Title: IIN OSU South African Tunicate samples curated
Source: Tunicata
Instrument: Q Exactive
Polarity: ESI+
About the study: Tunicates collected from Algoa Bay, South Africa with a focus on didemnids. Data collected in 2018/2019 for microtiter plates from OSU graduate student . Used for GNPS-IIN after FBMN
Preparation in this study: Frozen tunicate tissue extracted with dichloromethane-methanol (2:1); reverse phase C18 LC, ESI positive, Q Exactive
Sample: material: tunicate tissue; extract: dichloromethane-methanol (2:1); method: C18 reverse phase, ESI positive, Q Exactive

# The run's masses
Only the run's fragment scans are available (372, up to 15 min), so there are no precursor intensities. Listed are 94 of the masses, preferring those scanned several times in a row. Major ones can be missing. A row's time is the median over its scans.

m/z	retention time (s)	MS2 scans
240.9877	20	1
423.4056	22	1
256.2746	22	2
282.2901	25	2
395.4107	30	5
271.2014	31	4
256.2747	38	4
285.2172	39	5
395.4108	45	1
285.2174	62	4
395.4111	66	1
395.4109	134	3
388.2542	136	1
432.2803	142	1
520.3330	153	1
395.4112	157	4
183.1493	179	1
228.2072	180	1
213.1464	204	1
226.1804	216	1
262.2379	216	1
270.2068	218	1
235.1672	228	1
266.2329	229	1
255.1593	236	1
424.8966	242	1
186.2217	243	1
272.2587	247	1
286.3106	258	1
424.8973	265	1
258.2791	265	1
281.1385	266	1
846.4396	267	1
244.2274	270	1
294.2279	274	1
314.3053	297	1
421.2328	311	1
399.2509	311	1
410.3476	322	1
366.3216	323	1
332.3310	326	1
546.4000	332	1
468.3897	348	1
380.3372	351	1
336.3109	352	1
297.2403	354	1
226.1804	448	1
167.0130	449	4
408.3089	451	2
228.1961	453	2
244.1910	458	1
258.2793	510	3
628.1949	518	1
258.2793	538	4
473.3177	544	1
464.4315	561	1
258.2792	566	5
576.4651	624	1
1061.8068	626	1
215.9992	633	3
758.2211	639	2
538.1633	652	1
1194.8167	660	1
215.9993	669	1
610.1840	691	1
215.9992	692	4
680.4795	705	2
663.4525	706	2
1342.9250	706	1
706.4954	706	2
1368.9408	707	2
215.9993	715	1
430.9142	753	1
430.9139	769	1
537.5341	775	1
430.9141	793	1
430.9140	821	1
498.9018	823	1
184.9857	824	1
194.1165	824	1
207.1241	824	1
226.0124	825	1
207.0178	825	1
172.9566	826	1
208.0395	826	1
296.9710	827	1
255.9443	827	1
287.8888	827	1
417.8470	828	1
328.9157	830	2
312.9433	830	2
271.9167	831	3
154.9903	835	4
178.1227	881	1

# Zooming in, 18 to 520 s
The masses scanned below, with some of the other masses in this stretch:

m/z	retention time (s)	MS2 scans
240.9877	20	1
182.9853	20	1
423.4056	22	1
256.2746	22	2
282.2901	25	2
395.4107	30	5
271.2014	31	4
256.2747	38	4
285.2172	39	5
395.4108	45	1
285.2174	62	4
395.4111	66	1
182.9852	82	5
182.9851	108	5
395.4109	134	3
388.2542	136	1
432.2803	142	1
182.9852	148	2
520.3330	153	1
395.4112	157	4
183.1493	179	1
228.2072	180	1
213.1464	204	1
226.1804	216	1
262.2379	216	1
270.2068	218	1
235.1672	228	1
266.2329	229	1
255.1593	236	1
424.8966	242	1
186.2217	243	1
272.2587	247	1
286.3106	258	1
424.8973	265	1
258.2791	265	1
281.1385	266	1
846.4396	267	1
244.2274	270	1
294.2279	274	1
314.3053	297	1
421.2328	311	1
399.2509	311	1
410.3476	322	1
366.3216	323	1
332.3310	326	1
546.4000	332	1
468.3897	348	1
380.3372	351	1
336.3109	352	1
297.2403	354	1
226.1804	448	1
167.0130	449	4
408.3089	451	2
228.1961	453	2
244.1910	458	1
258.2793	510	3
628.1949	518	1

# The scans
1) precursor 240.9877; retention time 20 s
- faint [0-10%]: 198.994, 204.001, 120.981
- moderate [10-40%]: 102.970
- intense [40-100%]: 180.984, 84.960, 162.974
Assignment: Reads as inorganic or metal-containing ion. A better scan would help confirm this.

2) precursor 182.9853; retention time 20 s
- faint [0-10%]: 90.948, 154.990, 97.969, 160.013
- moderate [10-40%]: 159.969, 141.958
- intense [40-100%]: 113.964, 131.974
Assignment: Reads as inorganic or metal-containing ion.

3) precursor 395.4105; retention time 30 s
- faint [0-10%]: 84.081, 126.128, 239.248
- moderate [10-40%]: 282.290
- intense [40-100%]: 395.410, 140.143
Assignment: Likely HALS: 61260-55-7, CC1(C)CC(NCCCCCCNC2CC(C)(C)NC(C)(C)C2)CC(C)(C)N1 (C24H50N4, [M+H]+).
Ranked candidates for C24H50N4 [M+H]+: 74% HALS: 61260-55-7, CC1(C)CC(NCCCCCCNC2CC(C)(C)NC(C)(C)C2)CC(C)(C)N1; 5% CC1NC(C)(C)CC(NCCCCCCNC2CC(C)(C)NC(C)C2C)C1C; 21% other
Assigned peaks: m/z 84.081 C5H10N+ tetrahydropyridinium (piperidine type); m/z 140.143 C9H18N+ (*C1CC(C)(C)NC(C)(C)C1); m/z 282.290 C17H36N3+; m/z 395.410 C24H51N4+ precursor

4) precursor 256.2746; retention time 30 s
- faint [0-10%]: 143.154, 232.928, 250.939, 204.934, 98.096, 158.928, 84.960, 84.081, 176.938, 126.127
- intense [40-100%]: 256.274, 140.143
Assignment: C15H34N3+; most likely C15H33N3 as [M+H]+. No structure assigned. A better scan would help confirm this.
Assigned peaks: m/z 98.096 C6H12N+; m/z 140.143 C9H18N+; m/z 143.154 C8H19N2+; m/z 256.274 C15H34N3+ precursor

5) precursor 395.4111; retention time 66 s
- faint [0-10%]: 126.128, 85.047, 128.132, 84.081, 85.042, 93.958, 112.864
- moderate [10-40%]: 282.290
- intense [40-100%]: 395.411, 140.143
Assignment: Likely HALS: 61260-55-7, CC1(C)CC(NCCCCCCNC2CC(C)(C)NC(C)(C)C2)CC(C)(C)N1 (C24H50N4, [M+H]+).
Ranked candidates for C24H50N4 [M+H]+: 73% HALS: 61260-55-7, CC1(C)CC(NCCCCCCNC2CC(C)(C)NC(C)(C)C2)CC(C)(C)N1; 5% CC1NC(C)(C)CC(NCCCCCCNC2CC(C)(C)NC(C)C2C)C1C; 22% other
Assigned peaks: m/z 126.128 C8H16N+; m/z 140.143 C9H18N+ (*C1CC(C)(C)NC(C)(C)C1); m/z 282.290 C17H36N3+; m/z 395.411 C24H51N4+ precursor

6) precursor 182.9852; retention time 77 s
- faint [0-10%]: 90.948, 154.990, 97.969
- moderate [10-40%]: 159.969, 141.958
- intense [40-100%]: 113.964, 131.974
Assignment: Reads as inorganic or metal-containing ion.

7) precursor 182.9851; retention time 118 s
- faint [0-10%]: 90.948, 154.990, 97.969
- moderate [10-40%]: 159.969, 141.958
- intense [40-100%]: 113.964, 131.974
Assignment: Reads as inorganic or metal-containing ion.

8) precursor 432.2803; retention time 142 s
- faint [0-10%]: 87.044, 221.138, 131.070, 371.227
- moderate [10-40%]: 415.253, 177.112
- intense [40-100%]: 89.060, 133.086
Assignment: Likely Nonaethylene glycol, OCCOCCOCCOCCOCCOCCOCCOCCOCCO (C18H38O10, [M+NH4]+). Class: Organooxygen compounds.
Ranked candidates for C18H38O10 [M+NH4]+: 88% Nonaethylene glycol, OCCOCCOCCOCCOCCOCCOCCOCCOCCO; 12% other
Assigned peaks: m/z 87.044 C4H7O2+; m/z 89.060 C4H9O2+ (*CCOCCO); m/z 133.086 C6H13O3+ (*CCOCCOCCO); m/z 177.112 C8H17O4+ (*CCOCCOCCOCCO); m/z 415.253 C18H39O10+ (loss of NH3)

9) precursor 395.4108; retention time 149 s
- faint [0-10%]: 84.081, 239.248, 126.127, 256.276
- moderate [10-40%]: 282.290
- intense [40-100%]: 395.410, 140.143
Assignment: Likely HALS: 61260-55-7, CC1(C)CC(NCCCCCCNC2CC(C)(C)NC(C)(C)C2)CC(C)(C)N1 (C24H50N4, [M+H]+).
Ranked candidates for C24H50N4 [M+H]+: 74% HALS: 61260-55-7, CC1(C)CC(NCCCCCCNC2CC(C)(C)NC(C)(C)C2)CC(C)(C)N1; 5% CC1NC(C)(C)CC(NCCCCCCNC2CC(C)(C)NC(C)C2C)C1C; 21% other
Assigned peaks: m/z 84.081 C5H10N+ tetrahydropyridinium (piperidine type); m/z 140.143 C9H18N+ (*C1CC(C)(C)NC(C)(C)C1); m/z 282.290 C17H36N3+; m/z 395.410 C24H51N4+ precursor

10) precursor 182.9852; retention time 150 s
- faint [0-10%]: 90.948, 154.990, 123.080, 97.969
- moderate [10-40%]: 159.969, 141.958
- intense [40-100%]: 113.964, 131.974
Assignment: Reads as inorganic or metal-containing ion.

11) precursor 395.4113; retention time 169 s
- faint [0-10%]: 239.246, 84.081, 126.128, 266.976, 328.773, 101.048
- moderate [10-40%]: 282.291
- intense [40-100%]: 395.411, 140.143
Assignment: Likely HALS: 61260-55-7, CC1(C)CC(NCCCCCCNC2CC(C)(C)NC(C)(C)C2)CC(C)(C)N1 (C24H50N4, [M+H]+).
Ranked candidates for C24H50N4 [M+H]+: 74% HALS: 61260-55-7, CC1(C)CC(NCCCCCCNC2CC(C)(C)NC(C)(C)C2)CC(C)(C)N1; 5% CC1NC(C)(C)CC(NCCCCCCNC2CC(C)(C)NC(C)C2C)C1C; 21% other
Assigned peaks: m/z 140.143 C9H18N+ (*C1CC(C)(C)NC(C)(C)C1); m/z 282.291 C17H36N3+; m/z 395.411 C24H51N4+ precursor

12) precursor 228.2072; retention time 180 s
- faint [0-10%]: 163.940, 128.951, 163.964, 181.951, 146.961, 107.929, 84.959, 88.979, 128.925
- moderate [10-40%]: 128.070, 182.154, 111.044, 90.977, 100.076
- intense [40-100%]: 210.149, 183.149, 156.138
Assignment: Tentative composition C12H26N3O+. A better scan would help confirm this.

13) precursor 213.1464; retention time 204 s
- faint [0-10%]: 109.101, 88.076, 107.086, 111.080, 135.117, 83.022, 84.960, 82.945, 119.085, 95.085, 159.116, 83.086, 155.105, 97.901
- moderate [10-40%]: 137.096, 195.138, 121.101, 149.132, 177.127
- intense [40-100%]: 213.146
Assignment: Fragments with one fitting formula: 135.117 C10H15+, 95.085 C7H11+. No confident formula. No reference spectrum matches.

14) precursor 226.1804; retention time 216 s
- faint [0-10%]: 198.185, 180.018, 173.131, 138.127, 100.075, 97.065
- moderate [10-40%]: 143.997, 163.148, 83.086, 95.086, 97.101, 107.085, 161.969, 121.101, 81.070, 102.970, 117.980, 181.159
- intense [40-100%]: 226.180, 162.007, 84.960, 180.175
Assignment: Tentative composition C13H24NO2+.

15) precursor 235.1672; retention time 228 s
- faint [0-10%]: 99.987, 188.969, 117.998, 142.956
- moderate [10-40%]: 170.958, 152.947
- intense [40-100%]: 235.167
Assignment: Reads as inorganic or metal-containing ion. A better scan would help confirm this.

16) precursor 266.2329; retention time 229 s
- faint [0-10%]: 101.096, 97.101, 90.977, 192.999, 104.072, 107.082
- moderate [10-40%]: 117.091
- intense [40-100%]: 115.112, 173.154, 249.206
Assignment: Likely Tri(propylene glycol) butyl ether, CCCCOCC(C)OCC(C)OCC(C)O (C13H28O4, [M+NH4]+). Class: Organooxygen compounds.
Ranked candidates for C13H28O4 [M+NH4]+: 71% Tri(propylene glycol) butyl ether, CCCCOCC(C)OCC(C)OCC(C)O; 8% 3-[3-(3-butoxypropoxy)propoxy]propan-1-ol, CCCCOCCCOCCCOCCCO; 21% other
Assigned peaks: m/z 97.101 C7H13+; m/z 101.096 C6H13O+; m/z 115.112 C7H15O+ (*C(C)COCCCC); m/z 117.091 C6H13O2+ (*CC(C)OCC(C)O); m/z 173.154 C10H21O2+ (*C(C)COC(C)COCCCC); m/z 249.206 C13H29O4+ (loss of NH3)

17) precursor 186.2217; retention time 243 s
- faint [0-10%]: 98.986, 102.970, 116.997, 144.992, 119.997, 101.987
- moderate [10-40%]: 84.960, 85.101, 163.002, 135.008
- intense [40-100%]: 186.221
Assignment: Ion formula C12H28N+; adduct and structure open.

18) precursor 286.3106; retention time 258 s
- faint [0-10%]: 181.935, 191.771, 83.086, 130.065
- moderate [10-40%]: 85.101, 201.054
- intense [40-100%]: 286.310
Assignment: Tentative composition C18H40NO+.

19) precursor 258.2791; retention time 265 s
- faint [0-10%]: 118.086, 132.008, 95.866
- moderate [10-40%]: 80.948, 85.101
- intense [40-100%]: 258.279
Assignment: Tentative composition C16H36NO+.

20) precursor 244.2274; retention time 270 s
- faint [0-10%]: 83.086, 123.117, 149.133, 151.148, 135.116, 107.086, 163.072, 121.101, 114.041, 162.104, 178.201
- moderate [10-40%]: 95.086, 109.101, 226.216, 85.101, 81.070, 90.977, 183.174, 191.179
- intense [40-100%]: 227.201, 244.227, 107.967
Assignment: Tentatively N-lauroylethanolamine, CCCCCCCCCCCC(=O)NCCO or a related isomer (C14H29NO2, [M+H]+). Class: Organonitrogen compounds.
Assigned peaks: m/z 81.070 C6H9+; m/z 83.086 C6H11+; m/z 85.101 C6H13+; m/z 95.086 C7H11+; m/z 107.086 C8H11+; m/z 109.101 C8H13+; m/z 123.117 C9H15+; m/z 149.133 C11H17+; m/z 151.148 C11H19+; m/z 183.174 C12H23O+ (loss of C2H7NO); m/z 191.179 C14H23+ (loss of 2 H2O + NH3); m/z 226.216 C14H28NO+ (loss of H2O); m/z 227.201 C14H27O2+ (loss of NH3); m/z 244.227 C14H30NO2+ precursor

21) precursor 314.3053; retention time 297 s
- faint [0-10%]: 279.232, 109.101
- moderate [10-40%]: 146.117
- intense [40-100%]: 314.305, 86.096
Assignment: Tentative composition C19H40NO2+.
Ranked candidates for C19H39NO2 [M+H]+: 25% dodecyl 3-(diethylamino)propanoate, CCCCCCCCCCCCOC(=O)CCN(CC)CC; 75% other
Assigned peaks: m/z 86.096 C5H12N+; m/z 146.117 C7H16NO2+; m/z 314.305 C19H40NO2+ precursor

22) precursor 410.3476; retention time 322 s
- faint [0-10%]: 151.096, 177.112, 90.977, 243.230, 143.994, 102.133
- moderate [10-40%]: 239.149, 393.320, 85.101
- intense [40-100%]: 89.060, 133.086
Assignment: Tentatively 2-[2-[2-[2-(2-undecoxyethoxy)ethoxy]ethoxy]ethoxy]ethanol, CCCCCCCCCCCOCCOCCOCCOCCOCCO or a related isomer (C21H44O6, [M+NH4]+). Class: Organooxygen compounds.
Assigned peaks: m/z 85.101 C6H13+; m/z 151.096 C6H15O4+; m/z 239.149 C10H23O6+; m/z 393.320 C21H45O6+ (loss of NH3)

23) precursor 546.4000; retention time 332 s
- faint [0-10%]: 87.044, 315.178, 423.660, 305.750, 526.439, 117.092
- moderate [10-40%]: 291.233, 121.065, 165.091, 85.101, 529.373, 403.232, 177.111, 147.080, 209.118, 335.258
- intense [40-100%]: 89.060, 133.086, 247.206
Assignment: Tentatively CCCCCCCCCc1ccc(OCCOCCOCCOCCOCCOCCOCCO)cc1 or a related isomer (C29H52O8, [M+NH4]+). Class: Benzene and substituted derivatives.
Ranked candidates for C29H52O8 [M+NH4]+: 22% CCCCCCCCCc1ccc(OCCOCCOCCOCCOCCOCCOCCO)cc1; 18% CCCCCCC(C)(C)c1ccc(OCCOCCOCCOCCOCCOCCOCCO)cc1; 60% other
Assigned peaks: m/z 85.101 C6H13+; m/z 87.044 C4H7O2+; m/z 121.065 C8H9O+; m/z 147.080 C10H11O+; m/z 165.091 C10H13O2+; m/z 209.118 C12H17O3+; m/z 247.206 C17H27O+; m/z 291.233 C19H31O2+; m/z 315.178 C16H27O6+; m/z 403.232 C20H35O8+; m/z 529.373 C29H53O8+ (loss of NH3)

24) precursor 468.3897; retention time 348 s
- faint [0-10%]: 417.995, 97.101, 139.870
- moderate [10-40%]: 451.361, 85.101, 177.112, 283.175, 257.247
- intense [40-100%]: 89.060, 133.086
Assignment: C24H54NO7+; most likely C24H50O7 as [M+NH4]+. No structure assigned.
Ranked candidates for C24H50O7 [M+NH4]+: 38% Hexaethylene glycol monododecyl ether, CCCCCCCCCCCCOCCOCCOCCOCCOCCOCCO; 5% CCCCCCCCCCC(C)OCCOCCOCCOCCOCCOCCO (in silico); 57% other
Assigned peaks: m/z 85.101 C6H13+; m/z 97.101 C7H13+; m/z 257.247 C16H33O2+; m/z 283.175 C12H27O7+; m/z 451.361 C24H51O7+ (loss of NH3)

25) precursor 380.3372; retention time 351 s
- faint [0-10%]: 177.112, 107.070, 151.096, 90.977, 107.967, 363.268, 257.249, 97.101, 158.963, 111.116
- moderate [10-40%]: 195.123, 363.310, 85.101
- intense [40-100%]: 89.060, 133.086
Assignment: Likely 3,6,9,12-Tetraoxatetracosan-1-ol, CCCCCCCCCCCCOCCOCCOCCOCCO or a close isomer (C20H42O5, [M+NH4]+). Class: Organooxygen compounds.
Assigned peaks: m/z 85.101 C6H13+; m/z 107.070 C4H11O3+; m/z 151.096 C6H15O4+; m/z 195.123 C8H19O5+; m/z 363.310 C20H43O5+ (loss of NH3)

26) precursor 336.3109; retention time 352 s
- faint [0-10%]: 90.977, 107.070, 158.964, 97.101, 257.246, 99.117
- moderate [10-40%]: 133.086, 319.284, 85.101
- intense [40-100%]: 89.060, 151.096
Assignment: Likely Triethylene Glycol Monododecyl Ether, CCCCCCCCCCCCOCCOCCOCCO or a close isomer (C18H38O4, [M+NH4]+).
Assigned peaks: m/z 85.101 C6H13+; m/z 107.070 C4H11O3+; m/z 151.096 C6H15O4+; m/z 319.284 C18H39O4+ (loss of NH3)

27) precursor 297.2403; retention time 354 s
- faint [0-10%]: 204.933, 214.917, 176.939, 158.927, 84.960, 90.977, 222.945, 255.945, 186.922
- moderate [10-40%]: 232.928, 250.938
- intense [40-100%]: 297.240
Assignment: Reads as inorganic or metal-containing ion.

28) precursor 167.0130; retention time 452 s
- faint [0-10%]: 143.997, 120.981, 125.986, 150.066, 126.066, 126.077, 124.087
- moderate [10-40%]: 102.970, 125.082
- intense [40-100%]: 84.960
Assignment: Reads as inorganic or metal-containing ion.

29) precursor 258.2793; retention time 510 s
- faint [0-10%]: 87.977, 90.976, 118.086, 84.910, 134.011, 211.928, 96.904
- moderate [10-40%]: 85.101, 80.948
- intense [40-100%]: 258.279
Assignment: Ion formula C16H36NO+; adduct and structure open. A better scan would help confirm this.

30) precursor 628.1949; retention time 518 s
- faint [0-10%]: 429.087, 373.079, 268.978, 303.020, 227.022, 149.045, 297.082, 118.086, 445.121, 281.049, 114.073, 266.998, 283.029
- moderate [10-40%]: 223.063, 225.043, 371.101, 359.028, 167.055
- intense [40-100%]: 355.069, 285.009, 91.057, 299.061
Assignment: Reads as siloxane background ion.

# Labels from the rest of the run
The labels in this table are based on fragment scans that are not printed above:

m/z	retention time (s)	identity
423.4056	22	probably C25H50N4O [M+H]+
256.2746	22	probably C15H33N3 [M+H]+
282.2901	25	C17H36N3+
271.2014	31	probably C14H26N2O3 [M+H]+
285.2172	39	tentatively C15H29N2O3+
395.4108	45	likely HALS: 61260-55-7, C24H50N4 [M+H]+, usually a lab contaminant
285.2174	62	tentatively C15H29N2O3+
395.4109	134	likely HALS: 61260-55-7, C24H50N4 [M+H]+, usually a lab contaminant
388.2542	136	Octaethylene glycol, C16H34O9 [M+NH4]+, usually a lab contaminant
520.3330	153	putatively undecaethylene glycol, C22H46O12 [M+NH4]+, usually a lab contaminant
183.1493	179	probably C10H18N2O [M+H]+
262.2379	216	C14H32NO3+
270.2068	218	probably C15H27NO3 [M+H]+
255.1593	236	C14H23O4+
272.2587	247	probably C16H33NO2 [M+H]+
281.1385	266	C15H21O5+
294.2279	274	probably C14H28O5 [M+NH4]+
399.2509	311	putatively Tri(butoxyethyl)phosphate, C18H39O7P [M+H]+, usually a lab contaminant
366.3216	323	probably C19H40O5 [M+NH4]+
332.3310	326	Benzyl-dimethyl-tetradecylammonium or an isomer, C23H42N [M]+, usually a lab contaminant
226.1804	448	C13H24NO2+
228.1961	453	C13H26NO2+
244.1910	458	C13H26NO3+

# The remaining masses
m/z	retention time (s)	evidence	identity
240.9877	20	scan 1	probably an inorganic or metal-containing ion
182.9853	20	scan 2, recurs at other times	probably an inorganic or metal-containing ion (perhaps background, or a peak's tail)
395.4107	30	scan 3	likely HALS: 61260-55-7, C24H50N4 [M+H]+, usually a lab contaminant
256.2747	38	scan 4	probably C15H33N3 [M+H]+
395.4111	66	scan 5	likely HALS: 61260-55-7, C24H50N4 [M+H]+, usually a lab contaminant
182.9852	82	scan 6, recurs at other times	probably an inorganic or metal-containing ion (perhaps background, or a peak's tail)
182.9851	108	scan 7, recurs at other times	probably an inorganic or metal-containing ion (perhaps background, or a peak's tail)
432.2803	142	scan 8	likely Nonaethylene glycol, C18H38O10 [M+NH4]+, usually a lab contaminant
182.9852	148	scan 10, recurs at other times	probably an inorganic or metal-containing ion (perhaps background, or a peak's tail)
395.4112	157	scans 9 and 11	likely HALS: 61260-55-7, C24H50N4 [M+H]+, usually a lab contaminant
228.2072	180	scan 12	tentatively C12H26N3O+
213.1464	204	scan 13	not assigned
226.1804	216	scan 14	tentatively C13H24NO2+
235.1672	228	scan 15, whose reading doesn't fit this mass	not assigned
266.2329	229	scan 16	likely Tri(propylene glycol) butyl ether, C13H28O4 [M+NH4]+, usually a lab contaminant
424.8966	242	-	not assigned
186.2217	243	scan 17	probably C12H28N+
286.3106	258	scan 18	tentatively C18H40NO+
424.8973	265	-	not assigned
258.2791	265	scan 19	tentatively C16H36NO+
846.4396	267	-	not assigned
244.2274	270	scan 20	tentatively N-lauroylethanolamine or an isomer, C14H29NO2 [M+H]+
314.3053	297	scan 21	tentatively C19H40NO2+
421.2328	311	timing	probably [M+Na]+ of the molecule that gives 399.2509 (putatively Tri(butoxyethyl)phosphate), usually a lab contaminant
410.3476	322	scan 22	tentatively 2-[2-[2-[2-(2-undecoxyethoxy)ethoxy]ethoxy]ethoxy]ethanol or an isomer, C21H44O6 [M+NH4]+, usually a lab contaminant
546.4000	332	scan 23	tentatively CCCCCCCCCc1ccc(OCCOCCOCCOCCOCCOCCOCCO)cc1 or an isomer, C29H52O8 [M+NH4]+, usually a lab contaminant
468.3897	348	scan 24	probably C24H50O7 [M+NH4]+
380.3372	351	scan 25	likely 3,6,9,12-Tetraoxatetracosan-1-ol or an isomer, C20H42O5 [M+NH4]+, usually a lab contaminant
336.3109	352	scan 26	likely Triethylene Glycol Monododecyl Ether or an isomer, C18H38O4 [M+NH4]+, usually a lab contaminant
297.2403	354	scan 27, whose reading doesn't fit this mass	not assigned
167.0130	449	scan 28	probably an inorganic or metal-containing ion
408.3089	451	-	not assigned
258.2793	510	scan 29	probably C16H36NO+
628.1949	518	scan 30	probably a siloxane background ion

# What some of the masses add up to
- At 311 s, 2 masses probably come from one molecule, putatively Tri(butoxyethyl)phosphate (C18H39O7P), usually a lab contaminant: 399.2509 [M+H]+ and 421.2328 [M+Na]+.